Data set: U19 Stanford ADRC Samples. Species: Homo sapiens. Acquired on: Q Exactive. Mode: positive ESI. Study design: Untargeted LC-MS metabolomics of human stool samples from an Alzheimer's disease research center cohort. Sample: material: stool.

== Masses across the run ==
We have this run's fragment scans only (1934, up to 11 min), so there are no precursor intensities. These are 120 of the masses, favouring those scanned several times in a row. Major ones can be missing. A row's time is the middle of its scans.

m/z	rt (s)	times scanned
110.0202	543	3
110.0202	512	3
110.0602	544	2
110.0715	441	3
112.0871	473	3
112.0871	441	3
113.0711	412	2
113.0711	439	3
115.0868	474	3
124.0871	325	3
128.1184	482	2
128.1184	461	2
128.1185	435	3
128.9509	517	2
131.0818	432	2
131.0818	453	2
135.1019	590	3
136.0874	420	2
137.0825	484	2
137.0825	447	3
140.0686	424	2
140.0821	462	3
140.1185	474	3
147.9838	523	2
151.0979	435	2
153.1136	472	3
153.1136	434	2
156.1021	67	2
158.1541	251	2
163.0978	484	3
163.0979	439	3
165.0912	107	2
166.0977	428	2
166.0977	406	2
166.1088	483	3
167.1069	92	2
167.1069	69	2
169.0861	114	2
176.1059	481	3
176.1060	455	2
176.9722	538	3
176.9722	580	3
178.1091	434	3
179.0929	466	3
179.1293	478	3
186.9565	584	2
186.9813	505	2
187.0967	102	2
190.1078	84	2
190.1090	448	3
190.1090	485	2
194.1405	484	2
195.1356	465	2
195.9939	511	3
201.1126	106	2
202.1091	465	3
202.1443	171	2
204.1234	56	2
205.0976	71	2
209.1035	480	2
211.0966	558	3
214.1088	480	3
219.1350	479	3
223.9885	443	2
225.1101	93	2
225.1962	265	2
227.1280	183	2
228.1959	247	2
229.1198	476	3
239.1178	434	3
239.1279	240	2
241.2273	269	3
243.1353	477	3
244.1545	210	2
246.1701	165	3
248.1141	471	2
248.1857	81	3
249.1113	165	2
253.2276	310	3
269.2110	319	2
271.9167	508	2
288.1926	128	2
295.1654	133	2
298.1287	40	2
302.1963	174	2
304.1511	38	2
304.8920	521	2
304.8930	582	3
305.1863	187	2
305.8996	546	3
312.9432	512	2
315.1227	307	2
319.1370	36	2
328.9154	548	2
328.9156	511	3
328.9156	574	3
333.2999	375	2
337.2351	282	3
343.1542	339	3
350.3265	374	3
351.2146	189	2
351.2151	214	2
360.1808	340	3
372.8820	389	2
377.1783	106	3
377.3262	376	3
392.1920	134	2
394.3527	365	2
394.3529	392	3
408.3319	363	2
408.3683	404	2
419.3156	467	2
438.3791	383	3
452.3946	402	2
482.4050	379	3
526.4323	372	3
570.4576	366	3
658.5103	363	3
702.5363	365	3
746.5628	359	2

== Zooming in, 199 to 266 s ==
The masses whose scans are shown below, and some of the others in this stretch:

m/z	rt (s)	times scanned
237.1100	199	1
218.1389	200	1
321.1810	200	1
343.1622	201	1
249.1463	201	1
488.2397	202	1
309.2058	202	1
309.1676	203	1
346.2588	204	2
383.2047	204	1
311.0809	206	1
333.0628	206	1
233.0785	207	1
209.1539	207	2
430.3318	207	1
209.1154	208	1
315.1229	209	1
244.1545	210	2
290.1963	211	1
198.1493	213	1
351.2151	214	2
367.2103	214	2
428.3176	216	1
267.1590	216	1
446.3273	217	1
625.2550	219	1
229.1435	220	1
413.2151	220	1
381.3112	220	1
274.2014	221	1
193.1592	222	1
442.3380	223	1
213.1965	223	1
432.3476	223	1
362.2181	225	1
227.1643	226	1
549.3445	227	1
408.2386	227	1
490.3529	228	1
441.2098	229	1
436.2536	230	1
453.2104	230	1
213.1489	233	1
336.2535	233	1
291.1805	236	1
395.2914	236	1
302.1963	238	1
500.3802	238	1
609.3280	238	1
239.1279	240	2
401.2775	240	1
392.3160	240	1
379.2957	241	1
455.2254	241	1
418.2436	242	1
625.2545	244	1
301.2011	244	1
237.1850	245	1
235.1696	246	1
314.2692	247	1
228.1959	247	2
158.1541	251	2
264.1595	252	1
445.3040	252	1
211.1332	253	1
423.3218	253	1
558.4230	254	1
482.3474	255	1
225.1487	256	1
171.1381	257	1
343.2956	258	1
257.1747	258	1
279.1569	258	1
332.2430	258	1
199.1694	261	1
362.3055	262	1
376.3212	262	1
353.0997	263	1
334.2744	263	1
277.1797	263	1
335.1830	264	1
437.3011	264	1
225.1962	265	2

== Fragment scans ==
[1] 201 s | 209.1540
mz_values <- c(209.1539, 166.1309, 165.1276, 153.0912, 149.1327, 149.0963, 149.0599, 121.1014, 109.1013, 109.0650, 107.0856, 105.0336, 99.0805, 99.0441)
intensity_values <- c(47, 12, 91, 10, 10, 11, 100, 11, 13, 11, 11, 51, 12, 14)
Likely formula C13H20O2 ([M+H]+, ion C13H21O2+).
Peak formulas, by exact mass:
- 99.0441 C5H7O2+
- 99.0805 C6H11O+
- 105.0336 C7H5O+
- 107.0856 C8H11+
- 109.0650 C7H9O+
- 109.1013 C8H13+
- 121.1014 C9H13+ (C4H8O2 lost)
- 149.0963 C10H13O+ (C3H8O lost)
- 149.1327 C11H17+ (C2H4O2 lost)
- 153.0912 C9H13O2+ (C4H8 lost)
- 165.1276 C11H17O+ (C2H4O lost)
- 209.1539 C13H21O2+ (precursor)

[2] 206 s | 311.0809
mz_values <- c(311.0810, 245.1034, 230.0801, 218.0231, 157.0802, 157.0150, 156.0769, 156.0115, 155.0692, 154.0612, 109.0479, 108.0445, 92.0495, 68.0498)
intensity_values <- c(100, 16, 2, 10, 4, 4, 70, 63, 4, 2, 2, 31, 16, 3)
[M+H]+ of Sulfadimethoxine (C12H14N4O4S); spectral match. COc1cc(NS(=O)(=O)c2ccc(N)cc2)nc(OC)n1 Could also be Sulfadoxine (COc1ncnc(NS(=O)(=O)c2ccc(N)cc2)c1OC).
Peak formulas, by exact mass:
- 92.0495 C6H6N+
- 108.0445 C6H6NO+
- 154.0612 C6H8N3O2+
- 156.0115 C6H6NO2S+
- 156.0769 C6H10N3O2+
- 218.0231 C6H8N3O4S+ (C6H7N lost)
- 245.1034 C12H13N4O2+ (H2O2S lost)
- 311.0810 C12H15N4O4S+ (precursor)

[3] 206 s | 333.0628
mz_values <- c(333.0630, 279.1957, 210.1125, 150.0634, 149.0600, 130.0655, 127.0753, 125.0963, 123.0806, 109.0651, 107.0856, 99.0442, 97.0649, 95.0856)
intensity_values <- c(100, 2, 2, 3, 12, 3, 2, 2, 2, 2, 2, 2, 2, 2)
Comes out with scan 2, and together they fit one molecule, C12H14N4O4S, as [M+H]+ there and [M+Na]+ here. Tentatively Sulfadimethoxine, COc1cc(NS(=O)(=O)c2ccc(N)cc2)nc(OC)n1 (C12H14N4O4S, [M+Na]+). Likely class: Benzene and substituted derivatives. This ion alone may not settle the call.
Peak formulas, by exact mass:
- 95.0856 C7H11+
- 97.0649 C6H9O+
- 99.0442 C5H7O2+
- 107.0856 C8H11+
- 109.0651 C7H9O+
- 123.0806 C8H11O+
- 125.0963 C8H13O+
- 127.0753 C7H11O2+
- 130.0655 C9H8N+
- 149.0600 C9H9O2+
- 333.0630 C12H14N4NaO4S+ (precursor)

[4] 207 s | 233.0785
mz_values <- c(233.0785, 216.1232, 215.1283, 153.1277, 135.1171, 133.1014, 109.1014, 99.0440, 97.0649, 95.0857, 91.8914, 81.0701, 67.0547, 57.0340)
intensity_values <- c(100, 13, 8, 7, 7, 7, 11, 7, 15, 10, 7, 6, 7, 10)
Best ion formula, uncertain: C11H14NaO4+.
Peak formulas, by exact mass:
- 57.0340 C3H5O+
- 67.0547 C5H7+
- 81.0701 C6H9+
- 95.0857 C7H11+
- 97.0649 C6H9O+
- 99.0440 C5H7O2+
- 109.1014 C8H13+
- 233.0785 C11H14NaO4+ (precursor)

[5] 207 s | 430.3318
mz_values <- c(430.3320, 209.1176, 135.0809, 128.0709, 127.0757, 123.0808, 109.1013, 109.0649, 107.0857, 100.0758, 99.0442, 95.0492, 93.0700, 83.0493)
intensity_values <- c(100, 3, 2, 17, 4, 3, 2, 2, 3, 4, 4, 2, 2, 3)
Composition C27H44NO3+; not identified further. This scan alone may not settle the call.
Peak formulas, by exact mass:
- 83.0493 C5H7O+
- 93.0700 C7H9+
- 95.0492 C6H7O+
- 99.0442 C5H7O2+
- 100.0758 C5H10NO+
- 107.0857 C8H11+
- 109.0649 C7H9O+
- 109.1013 C8H13+
- 123.0808 C8H11O+
- 127.0757 C7H11O2+
- 128.0709 C6H10NO2+
- 135.0809 C9H11O+
- 209.1176 C12H17O3+
- 430.3320 C27H44NO3+ (precursor)

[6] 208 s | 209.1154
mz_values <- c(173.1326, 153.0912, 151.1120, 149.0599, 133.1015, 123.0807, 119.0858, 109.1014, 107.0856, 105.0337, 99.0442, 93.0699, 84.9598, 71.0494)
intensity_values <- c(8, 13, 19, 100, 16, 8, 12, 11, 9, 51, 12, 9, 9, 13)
Best ion formula, uncertain: C10H18NaO3+. The call may need more than this one scan.

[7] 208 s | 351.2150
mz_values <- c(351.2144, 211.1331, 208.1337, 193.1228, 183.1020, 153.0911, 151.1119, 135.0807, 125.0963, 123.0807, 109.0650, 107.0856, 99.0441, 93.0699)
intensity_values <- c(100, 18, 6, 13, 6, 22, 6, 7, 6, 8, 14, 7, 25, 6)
By mass alone: 151.1119 C10H15O+, 135.0807 C9H11O+, 125.0963 C8H13O+, 123.0807 C8H11O+, 109.0650 C7H9O+, 107.0856 C8H11+, 99.0441 C5H7O2+, 93.0699 C7H9+. No formula scored well. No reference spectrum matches.

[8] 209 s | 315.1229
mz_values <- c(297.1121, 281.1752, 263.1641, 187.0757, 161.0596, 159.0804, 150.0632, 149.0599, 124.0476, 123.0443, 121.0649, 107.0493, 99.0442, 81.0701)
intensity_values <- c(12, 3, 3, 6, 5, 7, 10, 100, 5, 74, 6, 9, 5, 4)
Likely formula C18H18O5 ([M+H]+, ion C18H19O5+). Likely class: Furanoid lignans.
Chance of each structure for C18H18O5 [M+H]+:
- 4-Hydroxyenterolactone, O=C1OCC(Cc2cccc(O)c2)C1Cc1ccc(O)c(O)c1: 23%
- 4'-Hydroxyenterolactone, O=C1OCC(Cc2ccc(O)c(O)c2)C1Cc1cccc(O)c1: 20%
- 5-Hydroxyenterolactone, O=C1OCC(Cc2cccc(O)c2)C1Cc1cc(O)cc(O)c1: 6%
- 2'-Hydroxyenterolactone, O=C1OCC(Cc2cccc(O)c2O)C1Cc1cccc(O)c1: 5%
- none of these: 46%
Peak formulas, by exact mass:
- 99.0442 C5H7O2+
- 107.0493 C7H7O+
- 121.0649 C8H9O+
- 123.0443 C7H7O2+
- 149.0599 C9H9O2+
- 159.0804 C11H11O+
- 161.0596 C10H9O2+
- 187.0757 C12H11O2+
- 297.1121 C18H17O4+ (H2O lost)

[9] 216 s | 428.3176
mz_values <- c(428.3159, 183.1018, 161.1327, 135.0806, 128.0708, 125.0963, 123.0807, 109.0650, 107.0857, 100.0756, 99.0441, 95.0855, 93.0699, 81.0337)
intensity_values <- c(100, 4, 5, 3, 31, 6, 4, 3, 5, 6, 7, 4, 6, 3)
Candidate ion formulas, none certain: C27H42NO3+, score 0.52. If right, neutral C27H41NO3, [M+H]+. Assuming C27H42NO3+: peaks explained: 183.1018 C10H15O3+, 161.1327 C12H17+, 135.0806 C9H11O+, 128.0708 C6H10NO2+, 125.0963 C8H13O+, 123.0807 C8H11O+, 109.0650 C7H9O+, 107.0857 C8H11+, 100.0756 C5H10NO+, 99.0441 C5H7O2+, 95.0855 C7H11+, 93.0699 C7H9+, 81.0337 C5H5O+. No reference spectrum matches.

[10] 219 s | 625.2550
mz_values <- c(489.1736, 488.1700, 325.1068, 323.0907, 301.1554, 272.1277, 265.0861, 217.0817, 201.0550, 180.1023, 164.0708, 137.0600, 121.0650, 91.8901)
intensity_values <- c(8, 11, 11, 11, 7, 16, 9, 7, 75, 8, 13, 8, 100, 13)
Likely formula C36H36N2O8 ([M+H]+, ion C36H37N2O8+).
Chance of each structure for C36H36N2O8 [M+H]+:
- Cannabisin D, COc1cc(C2c3cc(O)c(OC)cc3C=C(C(=O)NCCc3ccc(O)cc3)C2C(=O)NCCc2ccc(O)cc2)ccc1O: 10%
- Grossamide or its isomer, COc1cc(C2Oc3c(OC)cc(C=CC(=O)NCCc4ccc(O)cc4)cc3C2C(=O)NCCc2ccc(O)cc2)ccc1O: 9%
- Heliotropamide, COc1cc(C=C2C(=O)N(CCc3ccc(O)cc3)C(c3ccc(O)c(OC)c3)C2C(=O)NCCc2ccc(O)cc2)ccc1O: 5%
- COc1cc(C=C(C(=O)NCCc2ccc(O)cc2)C(=Cc2ccc(O)c(OC)c2)C(=O)NCCc2ccc(O)cc2)ccc1O: 5%
- COc1cc(C2c3cc(O)c(OC)cc3C(=CC(=O)NCCc3ccc(O)cc3)C2C(=O)NCCc2ccc(O)cc2)ccc1O: 5%
- none of these: 66%
Peak formulas, by exact mass:
- 121.0650 C8H9O+
- 137.0600 C8H9O2+
- 164.0708 C9H10NO2+
- 180.1023 C10H14NO2+
- 201.0550 C12H9O3+
- 217.0817 C8H13N2O5+
- 265.0861 C17H13O3+
- 272.1277 C16H18NO3+
- 301.1554 C17H21N2O3+
- 325.1068 C19H17O5+
- 488.1700 C28H26NO7+

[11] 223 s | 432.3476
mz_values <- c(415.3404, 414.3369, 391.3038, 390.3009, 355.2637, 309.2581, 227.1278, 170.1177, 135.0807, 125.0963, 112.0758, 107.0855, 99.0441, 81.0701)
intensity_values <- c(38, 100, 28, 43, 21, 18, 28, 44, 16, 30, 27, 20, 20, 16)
Likely formula C27H45NO3 ([M+H]+, ion C27H46NO3+). Likely class: Steroids and steroid derivatives.
Chance of each structure for C27H45NO3 [M+H]+:
- CC(C)NC(=O)CCC(C)C1CCC2C3CCC4CC(O)CCC4(C)C3CC(=O)C12C: 17%
- none of these: 83%
Peak formulas, by exact mass:
- 81.0701 C6H9+
- 99.0441 C5H7O2+
- 107.0855 C8H11+
- 112.0758 C6H10NO+
- 125.0963 C8H13O+
- 135.0807 C9H11O+
- 170.1177 C9H16NO2+
- 355.2637 C24H35O2+
- 390.3009 C24H40NO3+ (C3H6 lost)
- 414.3369 C27H44NO2+ (H2O lost)

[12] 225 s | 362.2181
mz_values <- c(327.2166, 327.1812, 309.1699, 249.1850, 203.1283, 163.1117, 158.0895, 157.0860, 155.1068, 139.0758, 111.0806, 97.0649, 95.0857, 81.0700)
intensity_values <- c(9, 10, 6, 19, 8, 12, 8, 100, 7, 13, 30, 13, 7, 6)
Likely formula C17H28O7 ([M+NH4]+, ion C17H32NO7+).
Chance of each structure for C17H28O7 [M+NH4]+:
- Monic acid A, CC(=CC(=O)O)CC1OCC(CC2OC2C(C)C(C)O)C(O)C1O: 28%
- none of these: 72%
Peak formulas, by exact mass:
- 81.0700 C6H9+
- 95.0857 C7H11+
- 97.0649 C6H9O+
- 111.0806 C7H11O+
- 139.0758 C8H11O2+
- 155.1068 C9H15O2+
- 157.0860 C8H13O3+
- 163.1117 C11H15O+
- 203.1283 C10H19O4+
- 249.1850 C16H25O2+
- 309.1699 C17H25O5+ (2 H2O + NH3 lost)
- 327.1812 C17H27O6+ (H2O + NH3 lost)

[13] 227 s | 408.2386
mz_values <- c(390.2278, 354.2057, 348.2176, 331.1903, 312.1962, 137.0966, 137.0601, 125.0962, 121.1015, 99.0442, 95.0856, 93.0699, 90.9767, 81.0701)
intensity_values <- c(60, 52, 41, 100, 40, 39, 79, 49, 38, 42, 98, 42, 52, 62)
Likely formula C22H33NO6 ([M+H]+, ion C22H34NO6+).
Peak formulas, by exact mass:
- 81.0701 C6H9+
- 93.0699 C7H9+
- 95.0856 C7H11+
- 99.0442 C5H7O2+
- 121.1015 C9H13+
- 125.0962 C8H13O+
- 137.0601 C8H9O2+
- 137.0966 C9H13O+
- 312.1962 C20H26NO2+
- 331.1903 C20H27O4+ (C2H7NO2 lost)
- 348.2176 C20H30NO4+ (C2H4O2 lost)
- 354.2057 C22H28NO3+ (3 H2O lost)
- 390.2278 C22H32NO5+ (H2O lost)

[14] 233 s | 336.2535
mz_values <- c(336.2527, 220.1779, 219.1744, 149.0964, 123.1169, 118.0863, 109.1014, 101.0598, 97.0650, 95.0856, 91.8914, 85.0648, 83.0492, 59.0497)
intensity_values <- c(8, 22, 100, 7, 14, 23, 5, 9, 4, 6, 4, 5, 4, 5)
Composition C20H34NO3+; not identified further.
Peak formulas, by exact mass:
- 59.0497 C3H7O+
- 83.0492 C5H7O+
- 85.0648 C5H9O+
- 95.0856 C7H11+
- 97.0650 C6H9O+
- 101.0598 C5H9O2+
- 109.1014 C8H13+
- 118.0863 C5H12NO2+
- 123.1169 C9H15+
- 149.0964 C10H13O+
- 219.1744 C15H23O+
- 336.2527 C20H34NO3+ (precursor)

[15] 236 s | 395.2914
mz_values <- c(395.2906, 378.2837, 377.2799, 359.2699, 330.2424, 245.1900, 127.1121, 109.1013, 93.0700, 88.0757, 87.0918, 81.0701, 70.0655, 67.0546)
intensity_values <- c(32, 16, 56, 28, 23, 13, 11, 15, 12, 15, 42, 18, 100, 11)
Likely formula C22H38N2O4 ([M+H]+, ion C22H39N2O4+).
Peak formulas, by exact mass:
- 67.0546 C5H7+
- 70.0655 C4H8N+
- 81.0701 C6H9+
- 87.0918 C4H11N2+
- 88.0757 C4H10NO+
- 93.0700 C7H9+
- 109.1013 C8H13+
- 127.1121 C8H15O+
- 245.1900 C17H25O+
- 330.2424 C21H32NO2+
- 359.2699 C22H35N2O2+ (2 H2O lost)
- 377.2799 C22H37N2O3+ (H2O lost)
- 395.2906 C22H39N2O4+ (precursor)

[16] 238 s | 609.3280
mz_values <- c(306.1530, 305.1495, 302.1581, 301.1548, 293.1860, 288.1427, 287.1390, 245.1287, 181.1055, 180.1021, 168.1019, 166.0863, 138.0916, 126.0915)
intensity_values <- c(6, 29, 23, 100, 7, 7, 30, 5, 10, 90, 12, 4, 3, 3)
Composition C33H45N4O7+; not identified further. Likely class: Tetrapyrroles and derivatives.
Peak formulas, by exact mass:
- 166.0863 C9H12NO2+
- 168.1019 C9H14NO2+
- 180.1021 C10H14NO2+
- 245.1287 C14H17N2O2+
- 287.1390 C16H19N2O3+
- 293.1860 C16H25N2O3+
- 301.1548 C17H21N2O3+
- 305.1495 C16H21N2O4+

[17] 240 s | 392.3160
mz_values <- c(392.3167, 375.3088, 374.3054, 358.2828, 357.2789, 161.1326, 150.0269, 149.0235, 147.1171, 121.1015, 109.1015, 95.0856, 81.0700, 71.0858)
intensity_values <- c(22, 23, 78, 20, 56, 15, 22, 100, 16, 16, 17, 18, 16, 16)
Tentatively CC(CCC(=O)O)C1CCC2C3C(O)CC4CC(N)CCC4(C)C3CCC12C or a related isomer (C24H41NO3, [M+H]+). Likely class: Steroids and steroid derivatives.
Chance of each structure for C24H41NO3 [M+H]+:
- CC(CCC(=O)O)C1CCC2C3C(O)CC4CC(N)CCC4(C)C3CCC12C: 12%
- CC(CCC(=O)O)C1CCC2C3CCC4CC(N)CCC4(C)C3CC(O)C12C: 8%
- none of these: 80%
Peak formulas, by exact mass:
- 71.0858 C5H11+
- 81.0700 C6H9+
- 95.0856 C7H11+
- 109.1015 C8H13+
- 121.1015 C9H13+
- 147.1171 C11H15+
- 149.0235 C8H5O3+
- 161.1326 C12H17+
- 357.2789 C24H37O2+ (H2O + NH3 lost)
- 374.3054 C24H40NO2+ (H2O lost)
- 392.3167 C24H42NO3+ (precursor)

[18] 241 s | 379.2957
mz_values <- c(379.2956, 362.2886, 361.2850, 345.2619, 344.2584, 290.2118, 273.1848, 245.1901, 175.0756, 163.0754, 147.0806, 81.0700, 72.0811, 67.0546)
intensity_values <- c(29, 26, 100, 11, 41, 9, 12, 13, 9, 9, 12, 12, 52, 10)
Likely formula C22H38N2O3 ([M+H]+, ion C22H39N2O3+).
Peak formulas, by exact mass:
- 67.0546 C5H7+
- 72.0811 C4H10N+
- 81.0700 C6H9+
- 147.0806 C10H11O+
- 163.0754 C10H11O2+
- 175.0756 C11H11O2+
- 245.1901 C17H25O+
- 290.2118 C18H28NO2+ (C4H11NO lost)
- 344.2584 C22H34NO2+ (H2O + NH3 lost)
- 361.2850 C22H37N2O2+ (H2O lost)
- 379.2956 C22H39N2O3+ (precursor)

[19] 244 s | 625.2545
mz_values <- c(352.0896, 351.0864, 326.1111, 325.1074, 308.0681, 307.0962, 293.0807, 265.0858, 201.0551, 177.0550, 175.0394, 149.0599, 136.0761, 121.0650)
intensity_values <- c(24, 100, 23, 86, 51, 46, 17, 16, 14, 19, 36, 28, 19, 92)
[M+H]+ of C36H36N2O8; probably Grossamide or its isomer, COc1cc(C2Oc3c(OC)cc(C=CC(=O)NCCc4ccc(O)cc4)cc3C2C(=O)NCCc2ccc(O)cc2)ccc1O or a near isomer. Likely class: 2-arylbenzofuran flavonoids.
Chance of each structure for C36H36N2O8 [M+H]+:
- Grossamide or its isomer, COc1cc(C2Oc3c(OC)cc(C=CC(=O)NCCc4ccc(O)cc4)cc3C2C(=O)NCCc2ccc(O)cc2)ccc1O: 35%
- COc1cc(C=C(C(=O)NCCc2ccc(O)cc2)C(=Cc2ccc(O)c(OC)c2)C(=O)NCCc2ccc(O)cc2)ccc1O: 5%
- COc1cc(O)cc(C2Oc3c(OC)cc(C=CC(=O)NCCc4ccc(O)cc4)cc3C2C(=O)NCCc2ccc(O)cc2)c1: 3%
- none of these: 57%
Peak formulas, by exact mass:
- 121.0650 C8H9O+
- 136.0761 C8H10NO+
- 149.0599 C9H9O2+
- 175.0394 C10H7O3+
- 177.0550 C10H9O3+
- 201.0551 C12H9O3+
- 265.0858 C17H13O3+
- 293.0807 C18H13O4+
- 307.0962 C19H15O4+
- 308.0681 C18H12O5+•
- 325.1074 C19H17O5+
- 351.0864 C20H15O6+

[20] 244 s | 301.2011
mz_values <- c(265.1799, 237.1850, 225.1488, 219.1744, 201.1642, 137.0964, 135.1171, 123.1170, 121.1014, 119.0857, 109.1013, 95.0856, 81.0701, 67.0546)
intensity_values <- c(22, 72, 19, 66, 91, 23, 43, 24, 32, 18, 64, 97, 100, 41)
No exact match. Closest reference: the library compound, O=C(O)CCCCCCCCCCC(=O)CCCCC(=O)O ([M+H]+ 315.2166), shifted by -14.0157 (-CH2). (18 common, 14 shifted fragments) Formula C16H28O5, [M+H]+. Probably one CH2 fewer (demethylated form or lower homolog); the site is not known. The formula is firmer than the structure.
Peak formulas, by exact mass:
- 67.0546 C5H7+
- 81.0701 C6H9+
- 95.0856 C7H11+
- 109.1013 C8H13+
- 119.0857 C9H11+
- 121.1014 C9H13+
- 123.1170 C9H15+
- 135.1171 C10H15+
- 137.0964 C9H13O+
- 201.1642 C15H21+
- 219.1744 C15H23O+
- 237.1850 C15H25O2+ (CH2O2 + H2O lost)
- 265.1799 C16H25O3+ (2 H2O lost)

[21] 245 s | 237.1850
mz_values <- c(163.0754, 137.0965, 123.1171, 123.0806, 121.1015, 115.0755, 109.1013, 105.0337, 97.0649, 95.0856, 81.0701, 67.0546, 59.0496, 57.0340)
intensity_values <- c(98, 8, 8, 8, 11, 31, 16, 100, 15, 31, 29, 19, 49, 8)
Composition C15H25O2+; not identified further.
Peak formulas, by exact mass:
- 57.0340 C3H5O+
- 59.0496 C3H7O+
- 67.0546 C5H7+
- 81.0701 C6H9+
- 95.0856 C7H11+
- 97.0649 C6H9O+
- 105.0337 C7H5O+
- 109.1013 C8H13+
- 115.0755 C6H11O2+
- 121.1015 C9H13+
- 123.0806 C8H11O+
- 123.1171 C9H15+
- 137.0965 C9H13O+

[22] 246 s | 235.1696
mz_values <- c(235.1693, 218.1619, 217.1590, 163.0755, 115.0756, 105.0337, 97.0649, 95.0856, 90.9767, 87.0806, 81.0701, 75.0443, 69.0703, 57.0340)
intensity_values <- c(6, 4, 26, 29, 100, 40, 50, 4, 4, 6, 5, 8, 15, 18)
Composition C15H23O2+; not identified further.
Peak formulas, by exact mass:
- 57.0340 C3H5O+
- 69.0703 C5H9+
- 75.0443 C3H7O2+
- 81.0701 C6H9+
- 87.0806 C5H11O+
- 95.0856 C7H11+
- 97.0649 C6H9O+
- 105.0337 C7H5O+
- 115.0756 C6H11O2+
- 163.0755 C10H11O2+ (C5H12 lost)
- 217.1590 C15H21O+ (H2O lost)
- 235.1693 C15H23O2+ (precursor)

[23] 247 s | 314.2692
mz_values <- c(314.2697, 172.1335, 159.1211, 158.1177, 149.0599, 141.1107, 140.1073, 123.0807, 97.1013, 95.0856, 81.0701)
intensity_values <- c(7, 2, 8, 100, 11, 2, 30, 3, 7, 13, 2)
Likely formula C18H35NO3 ([M+H]+, ion C18H36NO3+).
Peak formulas, by exact mass:
- 95.0856 C7H11+
- 97.1013 C7H13+
- 140.1073 C8H14NO+
- 158.1177 C8H16NO2+
- 314.2697 C18H36NO3+ (precursor)

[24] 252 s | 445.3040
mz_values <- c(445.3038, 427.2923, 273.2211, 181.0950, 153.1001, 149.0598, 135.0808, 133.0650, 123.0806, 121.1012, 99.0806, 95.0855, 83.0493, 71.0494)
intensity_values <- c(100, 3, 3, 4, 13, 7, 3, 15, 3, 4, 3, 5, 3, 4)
Likely formula C24H42N2O4 ([M+Na]+, ion C24H42N2NaO4+). This ion alone may not settle the call.
Peak formulas, by exact mass:
- 71.0494 C4H7O+
- 83.0493 C5H7O+
- 95.0855 C7H11+
- 99.0806 C6H11O+
- 121.1012 C9H13+
- 123.0806 C8H11O+
- 133.0650 C9H9O+
- 135.0808 C9H11O+
- 149.0598 C9H9O2+
- 153.1001 C6H14N2NaO+
- 181.0950 C7H14N2NaO2+
- 273.2211 C19H29O+
- 427.2923 C24H40N2NaO3+ (H2O lost)
- 445.3038 C24H42N2NaO4+ (precursor)

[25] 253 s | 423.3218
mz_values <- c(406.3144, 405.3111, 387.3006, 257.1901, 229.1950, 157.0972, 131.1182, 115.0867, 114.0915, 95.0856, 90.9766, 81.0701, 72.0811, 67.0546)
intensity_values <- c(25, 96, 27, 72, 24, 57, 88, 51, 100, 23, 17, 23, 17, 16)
Comes out with scan 24, and together they fit one molecule, C24H42N2O4, as [M+Na]+ there and [M+H]+ here. The ion is then C24H43N2O4+.
Peak formulas, by exact mass:
- 67.0546 C5H7+
- 72.0811 C4H10N+
- 81.0701 C6H9+
- 95.0856 C7H11+
- 114.0915 C6H12NO+
- 115.0867 C5H11N2O+
- 131.1182 C6H15N2O+
- 157.0972 C7H13N2O2+
- 229.1950 C17H25+
- 387.3006 C24H39N2O2+ (2 H2O lost)
- 405.3111 C24H41N2O3+ (H2O lost)

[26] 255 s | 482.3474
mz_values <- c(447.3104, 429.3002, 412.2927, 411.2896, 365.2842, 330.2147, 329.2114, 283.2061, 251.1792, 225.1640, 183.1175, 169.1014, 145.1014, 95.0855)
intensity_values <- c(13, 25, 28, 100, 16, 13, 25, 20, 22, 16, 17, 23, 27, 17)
Likely formula C27H44O6 ([M+NH4]+, ion C27H48NO6+). Likely class: Steroids and steroid derivatives.
Chance of each structure for C27H44O6 [M+NH4]+:
- Ecdysone, CC(C(O)CCC(C)(C)O)C1CCC2(O)C3=CC(=O)C4CC(O)C(O)CC4(C)C3CCC12C: 15%
- Ponasterone A, CC(C)CCC(O)C(C)(O)C1CCC2(O)C3=CC(=O)C4CC(O)C(O)CC4(C)C3CCC12C: 8%
- CC(=CCCC(C)C1CCC2C3C(O)CC4CC(O)CC(O)C4(C)C3CC(O)C12C)C(=O)O: 3%
- none of these: 74%
Peak formulas, by exact mass:
- 95.0855 C7H11+
- 145.1014 C11H13+
- 169.1014 C13H13+
- 183.1175 C14H15+
- 225.1640 C17H21+
- 251.1792 C19H23+
- 365.2842 C26H37O+
- 411.2896 C27H39O3+
- 429.3002 C27H41O4+ (2 H2O + NH3 lost)
- 447.3104 C27H43O5+ (H2O + NH3 lost)

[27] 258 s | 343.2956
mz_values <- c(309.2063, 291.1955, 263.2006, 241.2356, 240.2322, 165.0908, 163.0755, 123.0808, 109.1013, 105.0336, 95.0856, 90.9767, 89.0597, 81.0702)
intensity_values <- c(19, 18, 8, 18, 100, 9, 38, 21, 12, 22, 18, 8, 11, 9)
Composition C19H39N2O3+; not identified further.
Peak formulas, by exact mass:
- 81.0702 C6H9+
- 95.0856 C7H11+
- 105.0336 C7H5O+
- 109.1013 C8H13+
- 123.0808 C8H11O+
- 163.0755 C10H11O2+
- 165.0908 C10H13O2+
- 240.2322 C15H30NO+

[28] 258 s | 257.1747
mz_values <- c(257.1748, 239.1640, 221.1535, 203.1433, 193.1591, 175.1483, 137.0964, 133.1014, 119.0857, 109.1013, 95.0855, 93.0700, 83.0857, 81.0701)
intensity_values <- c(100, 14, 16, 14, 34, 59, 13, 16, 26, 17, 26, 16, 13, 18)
A weak lead: FA 14:2;O2, C14H24O4, [M+H]+.
Peak formulas, by exact mass:
- 81.0701 C6H9+
- 83.0857 C6H11+
- 93.0700 C7H9+
- 95.0855 C7H11+
- 109.1013 C8H13+
- 119.0857 C9H11+
- 133.1014 C10H13+
- 137.0964 C9H13O+
- 175.1483 C13H19+
- 193.1591 C13H21O+ (CH2O2 + H2O lost)
- 203.1433 C14H19O+ (3 H2O lost)
- 221.1535 C14H21O2+ (2 H2O lost)
- 239.1640 C14H23O3+ (H2O lost)
- 257.1748 C14H25O4+ (precursor)

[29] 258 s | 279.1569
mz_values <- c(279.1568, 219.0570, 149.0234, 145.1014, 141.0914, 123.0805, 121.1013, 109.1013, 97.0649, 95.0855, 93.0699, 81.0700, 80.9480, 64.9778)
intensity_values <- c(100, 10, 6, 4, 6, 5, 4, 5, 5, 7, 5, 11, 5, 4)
Comes out with scan 28, and the two masses fit one molecule, C14H24O4, as [M+H]+ there and [M+Na]+ here. That would make the ion C14H24NaO4+.
Peak formulas, by exact mass:
- 81.0700 C6H9+
- 93.0699 C7H9+
- 95.0855 C7H11+
- 97.0649 C6H9O+
- 109.1013 C8H13+
- 121.1013 C9H13+
- 123.0805 C8H11O+
- 141.0914 C8H13O2+
- 145.1014 C11H13+
- 279.1568 C14H24NaO4+ (precursor)

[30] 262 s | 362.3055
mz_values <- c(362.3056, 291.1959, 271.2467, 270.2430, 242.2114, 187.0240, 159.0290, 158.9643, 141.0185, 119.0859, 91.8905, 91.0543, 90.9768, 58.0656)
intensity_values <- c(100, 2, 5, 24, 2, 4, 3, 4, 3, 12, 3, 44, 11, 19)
Tentatively C[N+](C)(CCCCCCCCCCCCCC(=O)O)Cc1ccccc1 or a related isomer (C23H40NO2, [M]+).
Peak formulas, by exact mass:
- 58.0656 C3H8N+
- 91.0543 C7H7+
- 119.0859 C9H11+
- 242.2114 C14H28NO2+
- 270.2430 C16H32NO2+ (C7H8 lost)
- 362.3056 C23H40NO2+ (precursor)

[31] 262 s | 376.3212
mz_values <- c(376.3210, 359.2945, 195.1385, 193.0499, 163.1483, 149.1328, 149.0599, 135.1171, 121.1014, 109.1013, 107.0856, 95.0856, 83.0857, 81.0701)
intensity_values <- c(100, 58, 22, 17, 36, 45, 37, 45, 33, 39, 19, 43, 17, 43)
Composition C24H42NO2+; not identified further. Likely class: Steroids and steroid derivatives.
Peak formulas, by exact mass:
- 81.0701 C6H9+
- 83.0857 C6H11+
- 95.0856 C7H11+
- 107.0856 C8H11+
- 109.1013 C8H13+
- 121.1014 C9H13+
- 135.1171 C10H15+
- 149.0599 C9H9O2+
- 149.1328 C11H17+
- 163.1483 C12H19+
- 195.1385 C12H19O2+
- 359.2945 C24H39O2+ (NH3 lost)
- 376.3210 C24H42NO2+ (precursor)

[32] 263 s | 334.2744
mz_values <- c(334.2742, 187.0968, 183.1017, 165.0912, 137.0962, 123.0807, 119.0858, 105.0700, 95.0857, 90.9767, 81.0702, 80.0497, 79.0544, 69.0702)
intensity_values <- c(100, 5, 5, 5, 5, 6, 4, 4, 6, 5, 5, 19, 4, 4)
Composition C21H36NO2+; not identified further.
Chance of each structure for C21H32O2 [M+NH4]+:
- pregnenolone, CC(=O)C1CCC2C3CC=C4CC(O)CCC4(C)C3CCC12C: 25%
- none of these: 75%
Peak formulas, by exact mass:
- 69.0702 C5H9+
- 79.0544 C6H7+
- 80.0497 C5H6N+
- 81.0702 C6H9+
- 95.0857 C7H11+
- 105.0700 C8H9+
- 119.0858 C9H11+
- 123.0807 C8H11O+
- 137.0962 C9H13O+
- 165.0912 C10H13O2+
- 334.2742 C21H36NO2+ (precursor)

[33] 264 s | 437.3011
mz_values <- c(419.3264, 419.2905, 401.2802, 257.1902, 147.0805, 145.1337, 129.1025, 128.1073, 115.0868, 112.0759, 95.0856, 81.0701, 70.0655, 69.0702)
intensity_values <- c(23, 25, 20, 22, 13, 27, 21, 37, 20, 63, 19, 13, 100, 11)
Best ion formula, uncertain: C24H41N2O5+.
Peak formulas, by exact mass:
- 69.0702 C5H9+
- 70.0655 C4H8N+
- 81.0701 C6H9+
- 95.0856 C7H11+
- 112.0759 C6H10NO+
- 115.0868 C5H11N2O+
- 128.1073 C7H14NO+
- 129.1025 C6H13N2O+
- 145.1337 C7H17N2O+
- 147.0805 C10H11O+
- 257.1902 C18H25O+
- 401.2802 C24H37N2O3+ (2 H2O lost)
- 419.2905 C24H39N2O4+ (H2O lost)

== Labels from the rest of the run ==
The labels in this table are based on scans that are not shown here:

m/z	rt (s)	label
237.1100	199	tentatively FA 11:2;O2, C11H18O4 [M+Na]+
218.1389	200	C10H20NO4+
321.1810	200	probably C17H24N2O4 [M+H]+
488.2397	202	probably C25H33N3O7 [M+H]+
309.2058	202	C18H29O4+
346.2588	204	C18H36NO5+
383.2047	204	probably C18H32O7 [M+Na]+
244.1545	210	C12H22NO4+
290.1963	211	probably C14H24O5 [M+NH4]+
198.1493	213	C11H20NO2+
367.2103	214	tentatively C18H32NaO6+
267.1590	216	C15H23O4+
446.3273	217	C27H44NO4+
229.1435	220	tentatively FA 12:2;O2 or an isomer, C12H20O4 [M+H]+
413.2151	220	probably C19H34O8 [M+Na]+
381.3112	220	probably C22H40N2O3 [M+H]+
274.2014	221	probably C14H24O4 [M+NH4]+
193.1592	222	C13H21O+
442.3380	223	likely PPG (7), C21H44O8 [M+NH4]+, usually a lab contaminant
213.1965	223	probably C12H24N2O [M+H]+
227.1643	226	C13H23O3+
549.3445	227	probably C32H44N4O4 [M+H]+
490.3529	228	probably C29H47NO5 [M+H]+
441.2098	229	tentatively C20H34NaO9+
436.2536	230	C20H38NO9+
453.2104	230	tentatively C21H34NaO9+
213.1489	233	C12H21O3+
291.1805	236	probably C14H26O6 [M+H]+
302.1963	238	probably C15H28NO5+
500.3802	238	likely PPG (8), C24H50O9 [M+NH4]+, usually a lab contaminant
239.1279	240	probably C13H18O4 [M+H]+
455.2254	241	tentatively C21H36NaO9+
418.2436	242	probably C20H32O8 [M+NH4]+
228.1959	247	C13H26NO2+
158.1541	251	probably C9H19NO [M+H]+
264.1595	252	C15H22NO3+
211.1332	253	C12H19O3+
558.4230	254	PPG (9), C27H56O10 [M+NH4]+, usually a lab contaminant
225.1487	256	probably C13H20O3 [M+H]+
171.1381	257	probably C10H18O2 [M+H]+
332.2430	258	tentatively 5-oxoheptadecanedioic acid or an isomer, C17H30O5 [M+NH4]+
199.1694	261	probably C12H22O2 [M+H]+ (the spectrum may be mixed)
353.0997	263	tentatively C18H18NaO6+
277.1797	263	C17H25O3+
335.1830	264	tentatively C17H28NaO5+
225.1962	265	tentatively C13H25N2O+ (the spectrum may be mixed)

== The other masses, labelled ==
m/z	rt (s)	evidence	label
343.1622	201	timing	probably [M+Na]+ of the molecule that gives 321.1810 (C17H24N2O4)
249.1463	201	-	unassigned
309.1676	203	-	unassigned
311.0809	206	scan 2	putatively Sulfadimethoxine or an isomer, C12H14N4O4S [M+H]+, often an added standard
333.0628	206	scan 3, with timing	probably [M+Na]+ of the molecule that gives 311.0809 (putatively Sulfadimethoxine or an isomer), often an added standard
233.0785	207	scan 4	tentatively C11H14NaO4+
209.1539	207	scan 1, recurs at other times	probably C13H20O2 [M+H]+ (perhaps background, or a peak's tail)
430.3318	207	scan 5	probably C27H44NO3+
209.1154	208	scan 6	tentatively C10H18NaO3+
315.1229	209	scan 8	probably C18H18O5 [M+H]+
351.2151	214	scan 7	unassigned
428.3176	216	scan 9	unassigned
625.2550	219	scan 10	probably C36H36N2O8 [M+H]+
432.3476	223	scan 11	probably C27H45NO3 [M+H]+
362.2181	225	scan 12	probably C17H28O7 [M+NH4]+
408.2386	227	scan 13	probably C22H33NO6 [M+H]+
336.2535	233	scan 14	C20H34NO3+
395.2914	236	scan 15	probably C22H38N2O4 [M+H]+
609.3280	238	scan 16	C33H45N4O7+
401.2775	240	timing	probably [M+Na]+ of the molecule that gives 379.2957 (C22H38N2O3)
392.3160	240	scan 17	tentatively CC(CCC(=O)O)C1CCC2C3C(O)CC4CC(N)CCC4(C)C3CCC12C or an isomer, C24H41NO3 [M+H]+
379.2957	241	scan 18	probably C22H38N2O3 [M+H]+
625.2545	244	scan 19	likely Grossamide or its isomer, C36H36N2O8 [M+H]+
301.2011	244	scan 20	probably C16H28O5 [M+H]+
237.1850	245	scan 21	C15H25O2+
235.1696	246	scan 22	C15H23O2+
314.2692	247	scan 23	probably C18H35NO3 [M+H]+
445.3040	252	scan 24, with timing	probably [M+Na]+ of the molecule that gives 423.3218 (C24H42N2O4)
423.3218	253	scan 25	probably C24H42N2O4 [M+H]+
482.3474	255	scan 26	probably C27H44O6 [M+NH4]+
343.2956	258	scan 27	C19H39N2O3+
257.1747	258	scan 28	tentatively FA 14:2;O2, C14H24O4 [M+H]+
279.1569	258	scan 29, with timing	probably [M+Na]+ of the molecule that gives 257.1747 (tentatively FA 14:2;O2)
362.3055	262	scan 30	tentatively C[N+](C)(CCCCCCCCCCCCCC(=O)O)Cc1ccccc1 or an isomer, C23H40NO2 [M]+
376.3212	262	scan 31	C24H42NO2+
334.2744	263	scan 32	C21H36NO2+
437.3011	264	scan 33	tentatively C24H41N2O5+

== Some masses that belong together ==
- At 200 s, 2 masses probably come from one molecule, C17H24N2O4: 321.1810 [M+H]+ and 343.1622 [M+Na]+.
- At 206 s, 2 masses probably come from one molecule, putatively Sulfadimethoxine or an isomer (C12H14N4O4S), often an added standard: 311.0809 [M+H]+ and 333.0628 [M+Na]+.
- At 241 s, 2 masses probably come from one molecule, C22H38N2O3: 379.2957 [M+H]+ and 401.2775 [M+Na]+.
- At 253 s, 2 masses probably come from one molecule, C24H42N2O4: 423.3218 [M+H]+ and 445.3040 [M+Na]+.
- At 258 s, 2 masses probably come from one molecule, tentatively FA 14:2;O2 (C14H24O4): 257.1747 [M+H]+ and 279.1569 [M+Na]+.